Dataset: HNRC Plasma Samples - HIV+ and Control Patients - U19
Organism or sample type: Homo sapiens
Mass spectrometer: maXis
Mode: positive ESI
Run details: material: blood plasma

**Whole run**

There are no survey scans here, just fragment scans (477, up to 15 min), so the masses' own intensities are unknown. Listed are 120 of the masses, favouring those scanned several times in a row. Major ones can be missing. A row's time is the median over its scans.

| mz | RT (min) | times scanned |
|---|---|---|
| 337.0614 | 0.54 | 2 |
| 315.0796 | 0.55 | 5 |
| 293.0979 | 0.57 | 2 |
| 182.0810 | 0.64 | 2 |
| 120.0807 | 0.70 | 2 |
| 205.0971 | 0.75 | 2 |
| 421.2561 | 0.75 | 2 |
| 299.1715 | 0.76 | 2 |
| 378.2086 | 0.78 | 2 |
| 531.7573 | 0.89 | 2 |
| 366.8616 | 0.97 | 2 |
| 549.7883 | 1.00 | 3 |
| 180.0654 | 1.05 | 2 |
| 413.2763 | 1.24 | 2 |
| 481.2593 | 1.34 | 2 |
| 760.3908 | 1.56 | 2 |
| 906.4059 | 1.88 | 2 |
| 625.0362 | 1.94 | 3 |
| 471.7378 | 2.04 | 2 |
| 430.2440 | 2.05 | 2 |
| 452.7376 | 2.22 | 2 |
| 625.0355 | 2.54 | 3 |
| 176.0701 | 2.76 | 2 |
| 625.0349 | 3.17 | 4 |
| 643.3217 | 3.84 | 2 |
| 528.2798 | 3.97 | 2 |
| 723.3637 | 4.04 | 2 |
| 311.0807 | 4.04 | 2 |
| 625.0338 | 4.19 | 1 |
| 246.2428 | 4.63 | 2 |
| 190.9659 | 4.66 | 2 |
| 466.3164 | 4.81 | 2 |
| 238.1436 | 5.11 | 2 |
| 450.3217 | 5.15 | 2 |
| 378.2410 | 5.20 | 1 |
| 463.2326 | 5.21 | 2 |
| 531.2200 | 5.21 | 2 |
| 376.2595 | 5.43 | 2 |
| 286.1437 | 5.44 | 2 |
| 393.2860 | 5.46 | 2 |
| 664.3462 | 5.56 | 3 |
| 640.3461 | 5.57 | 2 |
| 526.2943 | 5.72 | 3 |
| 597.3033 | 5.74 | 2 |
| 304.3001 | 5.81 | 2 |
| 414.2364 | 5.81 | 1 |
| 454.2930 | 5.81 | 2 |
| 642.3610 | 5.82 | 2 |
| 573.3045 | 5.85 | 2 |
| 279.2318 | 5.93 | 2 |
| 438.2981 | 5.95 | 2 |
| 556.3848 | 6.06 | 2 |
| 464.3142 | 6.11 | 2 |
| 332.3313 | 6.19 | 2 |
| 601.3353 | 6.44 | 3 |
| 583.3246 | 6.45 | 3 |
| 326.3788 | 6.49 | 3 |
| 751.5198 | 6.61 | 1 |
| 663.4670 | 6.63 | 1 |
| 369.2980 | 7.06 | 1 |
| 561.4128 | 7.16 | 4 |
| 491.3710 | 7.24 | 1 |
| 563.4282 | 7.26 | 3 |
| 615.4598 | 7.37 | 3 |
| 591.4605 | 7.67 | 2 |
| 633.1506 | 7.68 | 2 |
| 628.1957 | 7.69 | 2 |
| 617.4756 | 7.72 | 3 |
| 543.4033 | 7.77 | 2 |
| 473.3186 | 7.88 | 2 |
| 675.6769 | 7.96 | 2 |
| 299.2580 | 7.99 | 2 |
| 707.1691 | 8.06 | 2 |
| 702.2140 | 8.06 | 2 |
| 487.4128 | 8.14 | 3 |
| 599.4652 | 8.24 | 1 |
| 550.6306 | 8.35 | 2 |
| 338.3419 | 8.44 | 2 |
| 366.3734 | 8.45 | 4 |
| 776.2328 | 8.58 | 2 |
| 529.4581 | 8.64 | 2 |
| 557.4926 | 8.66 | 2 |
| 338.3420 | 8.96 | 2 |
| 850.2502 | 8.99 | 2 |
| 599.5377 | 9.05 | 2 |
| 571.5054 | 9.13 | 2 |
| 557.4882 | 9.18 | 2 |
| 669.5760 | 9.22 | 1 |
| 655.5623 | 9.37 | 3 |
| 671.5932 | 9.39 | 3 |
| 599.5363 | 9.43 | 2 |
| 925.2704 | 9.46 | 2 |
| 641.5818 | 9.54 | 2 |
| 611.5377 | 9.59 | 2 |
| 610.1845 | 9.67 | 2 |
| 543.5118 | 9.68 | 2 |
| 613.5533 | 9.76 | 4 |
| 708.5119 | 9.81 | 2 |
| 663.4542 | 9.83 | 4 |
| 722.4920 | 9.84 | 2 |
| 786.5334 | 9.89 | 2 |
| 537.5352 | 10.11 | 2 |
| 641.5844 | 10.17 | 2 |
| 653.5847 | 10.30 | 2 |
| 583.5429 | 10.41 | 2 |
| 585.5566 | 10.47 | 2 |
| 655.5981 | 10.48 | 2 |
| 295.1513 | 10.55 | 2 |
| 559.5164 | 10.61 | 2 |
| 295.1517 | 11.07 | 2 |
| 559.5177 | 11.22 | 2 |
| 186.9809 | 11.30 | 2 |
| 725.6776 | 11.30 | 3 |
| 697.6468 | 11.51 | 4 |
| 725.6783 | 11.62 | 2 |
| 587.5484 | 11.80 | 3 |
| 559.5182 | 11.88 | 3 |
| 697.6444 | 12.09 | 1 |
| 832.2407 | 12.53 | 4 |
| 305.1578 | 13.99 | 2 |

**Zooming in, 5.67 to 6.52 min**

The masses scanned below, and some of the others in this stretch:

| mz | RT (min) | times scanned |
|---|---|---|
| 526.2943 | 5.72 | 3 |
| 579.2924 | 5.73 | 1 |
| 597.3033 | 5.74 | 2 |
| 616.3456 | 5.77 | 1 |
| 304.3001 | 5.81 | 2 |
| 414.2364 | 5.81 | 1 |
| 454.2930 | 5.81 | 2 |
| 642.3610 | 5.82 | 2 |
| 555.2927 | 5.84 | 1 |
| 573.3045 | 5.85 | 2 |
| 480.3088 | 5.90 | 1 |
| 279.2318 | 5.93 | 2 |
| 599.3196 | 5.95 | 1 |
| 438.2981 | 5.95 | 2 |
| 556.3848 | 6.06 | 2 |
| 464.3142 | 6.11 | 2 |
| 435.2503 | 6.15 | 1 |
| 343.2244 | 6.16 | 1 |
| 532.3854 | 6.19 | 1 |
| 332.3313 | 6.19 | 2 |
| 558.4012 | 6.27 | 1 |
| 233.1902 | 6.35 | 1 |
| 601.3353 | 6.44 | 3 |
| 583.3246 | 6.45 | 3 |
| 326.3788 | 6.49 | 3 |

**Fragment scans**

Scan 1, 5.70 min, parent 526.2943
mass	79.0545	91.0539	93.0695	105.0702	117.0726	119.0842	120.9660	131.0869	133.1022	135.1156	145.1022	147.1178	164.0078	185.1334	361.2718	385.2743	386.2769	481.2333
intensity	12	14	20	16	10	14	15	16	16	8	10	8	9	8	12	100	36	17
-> LPE 22:6, C27H44NO7P, [M+H]+; lysophosphatidylethanolamine by its class-specific fragments.
Peak assignments:
481.2333 = C25H38O7P+
385.2743 = C25H37O3+
105.0702 = C8H9+
93.0695 = C7H9+
91.0539 = C7H7+
79.0545 = C6H7+

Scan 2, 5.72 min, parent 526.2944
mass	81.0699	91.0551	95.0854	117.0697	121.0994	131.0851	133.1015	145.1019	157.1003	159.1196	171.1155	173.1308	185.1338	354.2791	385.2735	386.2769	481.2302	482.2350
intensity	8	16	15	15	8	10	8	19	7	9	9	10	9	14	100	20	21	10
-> [M+H]+ of LPE 22:6, C27H44NO7P (rule-based lipid annotation). The chain is known only by its carbons and double bonds.
Peak assignments:
385.2735 = C25H37O3+
354.2791 = C24H36NO+
157.1003 = C12H13+
145.1019 = C11H13+
133.1015 = C10H13+
131.0851 = C10H11+
117.0697 = C9H9+
95.0854 = C7H11+
91.0551 = C7H7+
81.0699 = C6H9+

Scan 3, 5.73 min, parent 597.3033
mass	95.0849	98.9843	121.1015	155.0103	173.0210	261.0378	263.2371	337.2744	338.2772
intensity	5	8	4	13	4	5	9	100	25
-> Tentatively the lipid LPI 18:2 (C27H49O12P, [M+H]+). Estimated probability 0.67.
Peak assignments:
337.2744 = C21H37O3+
263.2371 = C18H31O+
261.0378 = C6H14O9P+
173.0210 = C3H10O6P+
155.0103 = C3H8O5P+
121.1015 = C9H13+
98.9843 = H4O4P+
95.0849 = C7H11+

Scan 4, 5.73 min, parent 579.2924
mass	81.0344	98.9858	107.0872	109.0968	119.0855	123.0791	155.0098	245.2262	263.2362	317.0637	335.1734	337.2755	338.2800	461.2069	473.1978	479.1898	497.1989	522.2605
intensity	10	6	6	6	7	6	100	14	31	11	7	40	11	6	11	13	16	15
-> Ion formula probably C27H48O11P+. Estimated probability 0.80.
Peak assignments:
522.2605 = C24H43O10P+•
461.2069 = C25H34O6P+
317.0637 = C9H18O10P+
263.2362 = C18H31O+
245.2262 = C18H29+
155.0098 = C3H8O5P+
119.0855 = C9H11+

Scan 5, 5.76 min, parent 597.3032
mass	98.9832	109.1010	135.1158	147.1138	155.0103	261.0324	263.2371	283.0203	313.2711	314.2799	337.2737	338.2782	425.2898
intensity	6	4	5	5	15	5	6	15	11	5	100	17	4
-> Probably LPI 18:2, C27H49O12P, as [M+H]+. Estimated probability 0.82.
Peak assignments:
425.2898 = C24H41O6+
337.2737 = C21H37O3+
283.0203 = C8H12O9P+
263.2371 = C18H31O+
155.0103 = C3H8O5P+
135.1158 = C10H15+
109.1010 = C8H13+
98.9832 = H4O4P+

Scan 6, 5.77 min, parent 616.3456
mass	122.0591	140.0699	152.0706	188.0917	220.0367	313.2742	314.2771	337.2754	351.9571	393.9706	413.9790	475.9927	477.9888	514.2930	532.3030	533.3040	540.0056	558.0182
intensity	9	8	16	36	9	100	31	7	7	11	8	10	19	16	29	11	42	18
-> Ion formula probably C27H55NO12P+. This spectrum alone may not be enough to confirm it. Estimated probability 0.52.
Candidates for C27H54NO12P [M+H]+, with the chance of each:
CCCCCCCCCCCCCCCC(=O)OCC(O)COP(=O)(O)OCCNCC1(O)OCC(O)C(O)C1O (15%)
CCCCCCCCCCCCCCCC(=O)OC(CO)COP(=O)(O)OCCNCC1(O)OCC(O)C(O)C1O (9%)
something else (76%)
Peak assignments:
532.3030 = C26H47NO8P+
514.2930 = C26H45NO7P+
313.2742 = C19H37O3+
220.0367 = C7H11NO5P+
188.0917 = C8H14NO4+
152.0706 = C8H10NO2+
140.0699 = C7H10NO2+
122.0591 = C7H8NO+

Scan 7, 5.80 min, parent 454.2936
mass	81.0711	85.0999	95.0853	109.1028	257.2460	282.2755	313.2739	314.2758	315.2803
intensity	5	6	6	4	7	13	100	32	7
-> Level 3: LPE 16:0 | C21H44NO7P | [M+H]+. Branching and the place of the chain on the backbone are not determined.
Peak assignments:
313.2739 = C19H37O3+
95.0853 = C7H11+

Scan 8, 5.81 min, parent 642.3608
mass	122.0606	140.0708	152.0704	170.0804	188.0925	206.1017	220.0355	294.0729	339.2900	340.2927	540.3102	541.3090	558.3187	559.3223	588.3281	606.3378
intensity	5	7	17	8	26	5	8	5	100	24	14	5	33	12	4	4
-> Low-mass fragments fit 152.0704 C8H10NO2+, 140.0708 C7H10NO2+, 122.0606 C7H8NO+.

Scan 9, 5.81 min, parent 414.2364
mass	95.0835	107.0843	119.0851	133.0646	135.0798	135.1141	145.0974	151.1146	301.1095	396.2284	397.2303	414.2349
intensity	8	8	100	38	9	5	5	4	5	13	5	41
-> Formula candidates: C21H33N3NaO4+, score 0.26. Low-mass fragments fit 119.0851 C9H11+.

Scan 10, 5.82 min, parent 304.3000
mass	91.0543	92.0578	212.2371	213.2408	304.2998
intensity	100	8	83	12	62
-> [M]+ of C21H38N: Benzododecinium, CCCCCCCCCCCC[N+](C)(C)Cc1ccccc1, or an isomer much like it. Estimated probability 0.96. Likely class: Benzene and substituted derivatives.
Peak assignments:
304.2998 = C21H38N+ (precursor)
212.2371 = C14H30N+
91.0543 = C7H7+

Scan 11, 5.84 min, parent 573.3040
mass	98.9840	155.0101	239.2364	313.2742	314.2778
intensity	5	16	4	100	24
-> Probably LPI 16:0, C25H49O12P, as [M+H]+. Estimated probability 0.90.
Peak assignments:
313.2742 = C19H37O3+
239.2364 = C16H31O+
155.0101 = C3H8O5P+
98.9840 = H4O4P+

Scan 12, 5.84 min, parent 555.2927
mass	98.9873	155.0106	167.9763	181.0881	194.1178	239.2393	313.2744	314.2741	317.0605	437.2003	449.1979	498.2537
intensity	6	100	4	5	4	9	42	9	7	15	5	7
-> Tentatively the lipid LPI 16:0 (C25H49O12P, [M+H-H2O]+). Another ion of the same compound would help confirm this. Estimated probability 0.52.
Peak assignments:
313.2744 = C19H37O3+
155.0106 = C3H8O5P+

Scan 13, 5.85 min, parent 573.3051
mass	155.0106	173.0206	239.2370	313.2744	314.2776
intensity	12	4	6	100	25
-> Probably LPI 16:0, C25H49O12P, as [M+H]+. Estimated probability 0.90.
Peak assignments:
313.2744 = C19H37O3+
239.2370 = C16H31O+
173.0206 = C3H10O6P+
155.0106 = C3H8O5P+

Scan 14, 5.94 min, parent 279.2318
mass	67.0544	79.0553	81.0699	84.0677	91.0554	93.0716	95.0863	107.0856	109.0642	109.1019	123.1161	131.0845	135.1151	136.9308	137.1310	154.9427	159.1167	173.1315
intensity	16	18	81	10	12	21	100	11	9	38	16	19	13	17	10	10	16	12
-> The ion is C18H31O2+. Estimated probability 0.98. Likely class: Fatty Acyls. A better scan would help confirm this.
Peak assignments:
131.0845 = C10H11+
123.1161 = C9H15+
109.1019 = C8H13+
109.0642 = C7H9O+
107.0856 = C8H11+
95.0863 = C7H11+
81.0699 = C6H9+
67.0544 = C5H7+

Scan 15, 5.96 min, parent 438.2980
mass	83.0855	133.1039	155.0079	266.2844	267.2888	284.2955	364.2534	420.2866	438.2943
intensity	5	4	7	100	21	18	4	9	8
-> [M+H]+ of C21H44NO6P. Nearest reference: LPE O-16:1; the fit is partial. Belongs to ether lysophosphatidylethanolamine.
Peak assignments:
438.2943 = C21H45NO6P+ (precursor)
420.2866 = C21H43NO5P+
284.2955 = C18H38NO+
266.2844 = C18H36N+
83.0855 = C6H11+

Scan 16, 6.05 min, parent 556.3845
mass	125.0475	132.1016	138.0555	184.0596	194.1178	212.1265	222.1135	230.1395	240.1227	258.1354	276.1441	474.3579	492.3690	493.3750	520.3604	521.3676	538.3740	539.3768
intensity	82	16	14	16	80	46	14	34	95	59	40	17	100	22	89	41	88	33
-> Likely formula C30H53NO8 ([M+H]+, ion C30H54NO8+). Estimated probability 0.93.
Peak assignments:
538.3740 = C30H52NO7+
492.3690 = C29H50NO5+
474.3579 = C29H48NO4+
276.1441 = C12H22NO6+
240.1227 = C12H18NO4+
230.1395 = C11H20NO4+
194.1178 = C11H16NO2+
184.0596 = C8H10NO4+
138.0555 = C7H8NO2+
132.1016 = C6H14NO2+
125.0475 = C6H7NO2+•

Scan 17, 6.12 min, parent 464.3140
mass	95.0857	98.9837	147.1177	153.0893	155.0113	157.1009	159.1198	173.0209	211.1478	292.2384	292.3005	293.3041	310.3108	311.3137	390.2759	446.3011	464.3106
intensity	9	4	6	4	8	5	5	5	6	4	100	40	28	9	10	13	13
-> [M+H]+ of LPE O-18:2, C23H46NO6P. Estimated probability 0.93.
Peak assignments:
464.3106 = C23H47NO6P+ (precursor)
446.3011 = C23H45NO5P+
390.2759 = C20H41NO4P+
310.3108 = C20H40NO+
292.3005 = C20H38N+
211.1478 = C16H19+
173.0209 = C3H10O6P+
157.1009 = C12H13+
155.0113 = C3H8O5P+
98.9837 = H4O4P+
95.0857 = C7H11+

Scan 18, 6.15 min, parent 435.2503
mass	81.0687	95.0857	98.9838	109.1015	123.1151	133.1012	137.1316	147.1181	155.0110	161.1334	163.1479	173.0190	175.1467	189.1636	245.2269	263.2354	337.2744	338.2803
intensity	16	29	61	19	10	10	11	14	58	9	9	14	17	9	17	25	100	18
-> Tentatively the lipid LPA 18:2 (C21H39O7P, [M+H]+). Estimated probability 0.57.
Peak assignments:
337.2744 = C21H37O3+
245.2269 = C18H29+
189.1636 = C14H21+
163.1479 = C12H19+
155.0110 = C3H8O5P+
137.1316 = C10H17+
133.1012 = C10H13+
109.1015 = C8H13+
98.9838 = H4O4P+
95.0857 = C7H11+

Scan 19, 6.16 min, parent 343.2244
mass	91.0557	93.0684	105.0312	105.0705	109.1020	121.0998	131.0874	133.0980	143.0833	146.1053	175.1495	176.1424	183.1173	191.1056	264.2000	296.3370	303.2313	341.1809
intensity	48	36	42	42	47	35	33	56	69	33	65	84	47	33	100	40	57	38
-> Ion formula probably C20H32NaO3+.

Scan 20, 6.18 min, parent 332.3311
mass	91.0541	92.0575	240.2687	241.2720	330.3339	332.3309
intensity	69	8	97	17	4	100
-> [M]+ of C23H42N: Benzyl-dimethyl-tetradecylammonium, CCCCCCCCCCCCCC[N+](C)(C)Cc1ccccc1, or an isomer much like it. Estimated probability 0.97. Likely class: Benzene and substituted derivatives.
Peak assignments:
332.3309 = C23H42N+ (precursor)
240.2687 = C16H34N+
91.0541 = C7H7+

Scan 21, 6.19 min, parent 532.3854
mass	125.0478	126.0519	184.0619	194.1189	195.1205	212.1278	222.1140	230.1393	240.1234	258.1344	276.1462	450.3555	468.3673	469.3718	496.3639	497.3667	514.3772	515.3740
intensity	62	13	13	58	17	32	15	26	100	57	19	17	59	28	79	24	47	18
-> Mass differences fit 2 H2O to 496.3639.

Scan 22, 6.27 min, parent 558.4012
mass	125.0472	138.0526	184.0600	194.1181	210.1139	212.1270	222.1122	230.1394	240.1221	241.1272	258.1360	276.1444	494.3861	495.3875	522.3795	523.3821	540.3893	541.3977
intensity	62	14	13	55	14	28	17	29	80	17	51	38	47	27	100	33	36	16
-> Likely formula C30H55NO8 ([M+H]+, ion C30H56NO8+). Estimated probability 0.97.
Peak assignments:
541.3977 = C30H55NO7+•
540.3893 = C30H54NO7+
522.3795 = C30H52NO6+
276.1444 = C12H22NO6+
240.1221 = C12H18NO4+
230.1394 = C11H20NO4+
222.1122 = C12H16NO3+
194.1181 = C11H16NO2+
184.0600 = C8H10NO4+
125.0472 = C6H7NO2+•

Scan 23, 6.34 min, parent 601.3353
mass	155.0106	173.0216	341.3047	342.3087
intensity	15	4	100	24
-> Probably LPI 18:0, C27H53O12P, as [M+H]+. Estimated probability 0.78.
Peak assignments:
341.3047 = C21H41O3+
173.0216 = C3H10O6P+
155.0106 = C3H8O5P+

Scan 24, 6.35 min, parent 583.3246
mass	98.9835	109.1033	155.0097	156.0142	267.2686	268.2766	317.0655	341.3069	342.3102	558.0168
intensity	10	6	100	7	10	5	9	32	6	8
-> Probably LPI 18:0, C27H53O12P, as [M+H-H2O]+. Estimated probability 0.77.
Peak assignments:
267.2686 = C18H35O+
155.0097 = C3H8O5P+
98.9835 = H4O4P+

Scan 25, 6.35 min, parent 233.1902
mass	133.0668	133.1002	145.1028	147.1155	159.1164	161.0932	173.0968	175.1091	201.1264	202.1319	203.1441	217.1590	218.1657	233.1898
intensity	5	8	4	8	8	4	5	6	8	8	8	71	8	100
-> Ion formula probably C16H25O+. This spectrum alone may not be enough to confirm it. Estimated probability 0.81.
Peak assignments:
233.1898 = C16H25O+ (precursor)
218.1657 = C15H22O+•
217.1590 = C15H21O+
159.1164 = C12H15+
133.1002 = C10H13+

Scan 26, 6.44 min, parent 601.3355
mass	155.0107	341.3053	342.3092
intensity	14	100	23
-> Probably LPI 18:0, C27H53O12P, as [M+H]+. Estimated probability 0.78.
Peak assignments:
341.3053 = C21H41O3+
155.0107 = C3H8O5P+

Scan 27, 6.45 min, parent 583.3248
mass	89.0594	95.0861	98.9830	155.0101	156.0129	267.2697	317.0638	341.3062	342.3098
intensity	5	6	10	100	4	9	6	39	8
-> Probably LPI 18:0, C27H53O12P, as [M+H-H2O]+. Estimated probability 0.77.
Peak assignments:
341.3062 = C21H41O3+
317.0638 = C9H18O10P+
155.0101 = C3H8O5P+
95.0861 = C7H11+
89.0594 = C4H9O2+

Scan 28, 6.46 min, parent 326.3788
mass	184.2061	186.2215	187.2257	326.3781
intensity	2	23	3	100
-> [M]+ of C22H48N: Didecyl-dimethylammonium, CCCCCCCCCC[N+](C)(C)CCCCCCCCCC, or an isomer much like it. Estimated probability 0.96. Likely class: Organonitrogen compounds.
Peak assignments:
326.3781 = C22H48N+ (precursor)
186.2215 = C12H28N+
184.2061 = C12H26N+

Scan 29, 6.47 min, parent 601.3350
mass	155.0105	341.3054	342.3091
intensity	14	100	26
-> Probably LPI 18:0, C27H53O12P, as [M+H]+. Estimated probability 0.78.
Peak assignments:
341.3054 = C21H41O3+
155.0105 = C3H8O5P+

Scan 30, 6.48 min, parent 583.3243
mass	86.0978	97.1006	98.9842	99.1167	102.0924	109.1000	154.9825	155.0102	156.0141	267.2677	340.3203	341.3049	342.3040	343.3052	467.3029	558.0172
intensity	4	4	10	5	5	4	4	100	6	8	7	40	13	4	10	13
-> Probably LPI 18:0, C27H53O12P, as [M+H-H2O]+. Estimated probability 0.75.
Peak assignments:
341.3049 = C21H41O3+
267.2677 = C18H35O+
155.0102 = C3H8O5P+
99.1167 = C7H15+
98.9842 = H4O4P+
97.1006 = C7H13+

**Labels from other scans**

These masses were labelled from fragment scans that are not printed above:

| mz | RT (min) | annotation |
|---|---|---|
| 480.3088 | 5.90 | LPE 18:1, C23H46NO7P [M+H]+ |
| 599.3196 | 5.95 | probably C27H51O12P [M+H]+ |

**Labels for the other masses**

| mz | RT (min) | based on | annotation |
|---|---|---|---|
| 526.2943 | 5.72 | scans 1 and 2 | LPE 22:6, C27H44NO7P [M+H]+ |
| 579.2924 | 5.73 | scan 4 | tentatively C27H48O11P+ |
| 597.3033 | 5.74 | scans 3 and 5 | likely LPI 18:2, C27H49O12P [M+H]+ |
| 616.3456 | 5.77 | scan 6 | tentatively C27H55NO12P+ |
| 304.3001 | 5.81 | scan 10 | Benzododecinium or an isomer, C21H38N [M]+, usually a lab contaminant |
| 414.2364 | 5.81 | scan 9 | not assigned |
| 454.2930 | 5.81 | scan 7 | LPE 16:0, C21H44NO7P [M+H]+ |
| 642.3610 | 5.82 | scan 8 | not assigned |
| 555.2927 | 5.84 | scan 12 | tentatively LPI 16:0, C25H49O12P [M+H-H2O]+ |
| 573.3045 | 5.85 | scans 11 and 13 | likely LPI 16:0, C25H49O12P [M+H]+ |
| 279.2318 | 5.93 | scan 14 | probably C18H31O2+ |
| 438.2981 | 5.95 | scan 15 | tentatively LPE O-16:1 or an isomer, C21H44NO6P [M+H]+ |
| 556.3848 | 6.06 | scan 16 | probably C30H53NO8 [M+H]+ |
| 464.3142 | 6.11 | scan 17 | LPE O-18:2, C23H46NO6P [M+H]+ |
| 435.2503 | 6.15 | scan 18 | tentatively LPA 18:2, C21H39O7P [M+H]+ |
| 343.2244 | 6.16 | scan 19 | tentatively C20H32NaO3+ |
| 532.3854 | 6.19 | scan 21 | not assigned |
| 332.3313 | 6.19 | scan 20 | Benzyl-dimethyl-tetradecylammonium or an isomer, C23H42N [M]+, usually a lab contaminant |
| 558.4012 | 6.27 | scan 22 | probably C30H55NO8 [M+H]+ |
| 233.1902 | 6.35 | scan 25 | tentatively C16H25O+ |
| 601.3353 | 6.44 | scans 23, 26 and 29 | likely LPI 18:0, C27H53O12P [M+H]+ |
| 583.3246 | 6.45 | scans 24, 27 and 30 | likely LPI 18:0, C27H53O12P [M+H-H2O]+ |
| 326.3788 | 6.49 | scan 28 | Didecyl-dimethylammonium or an isomer, C22H48N [M]+, usually a lab contaminant |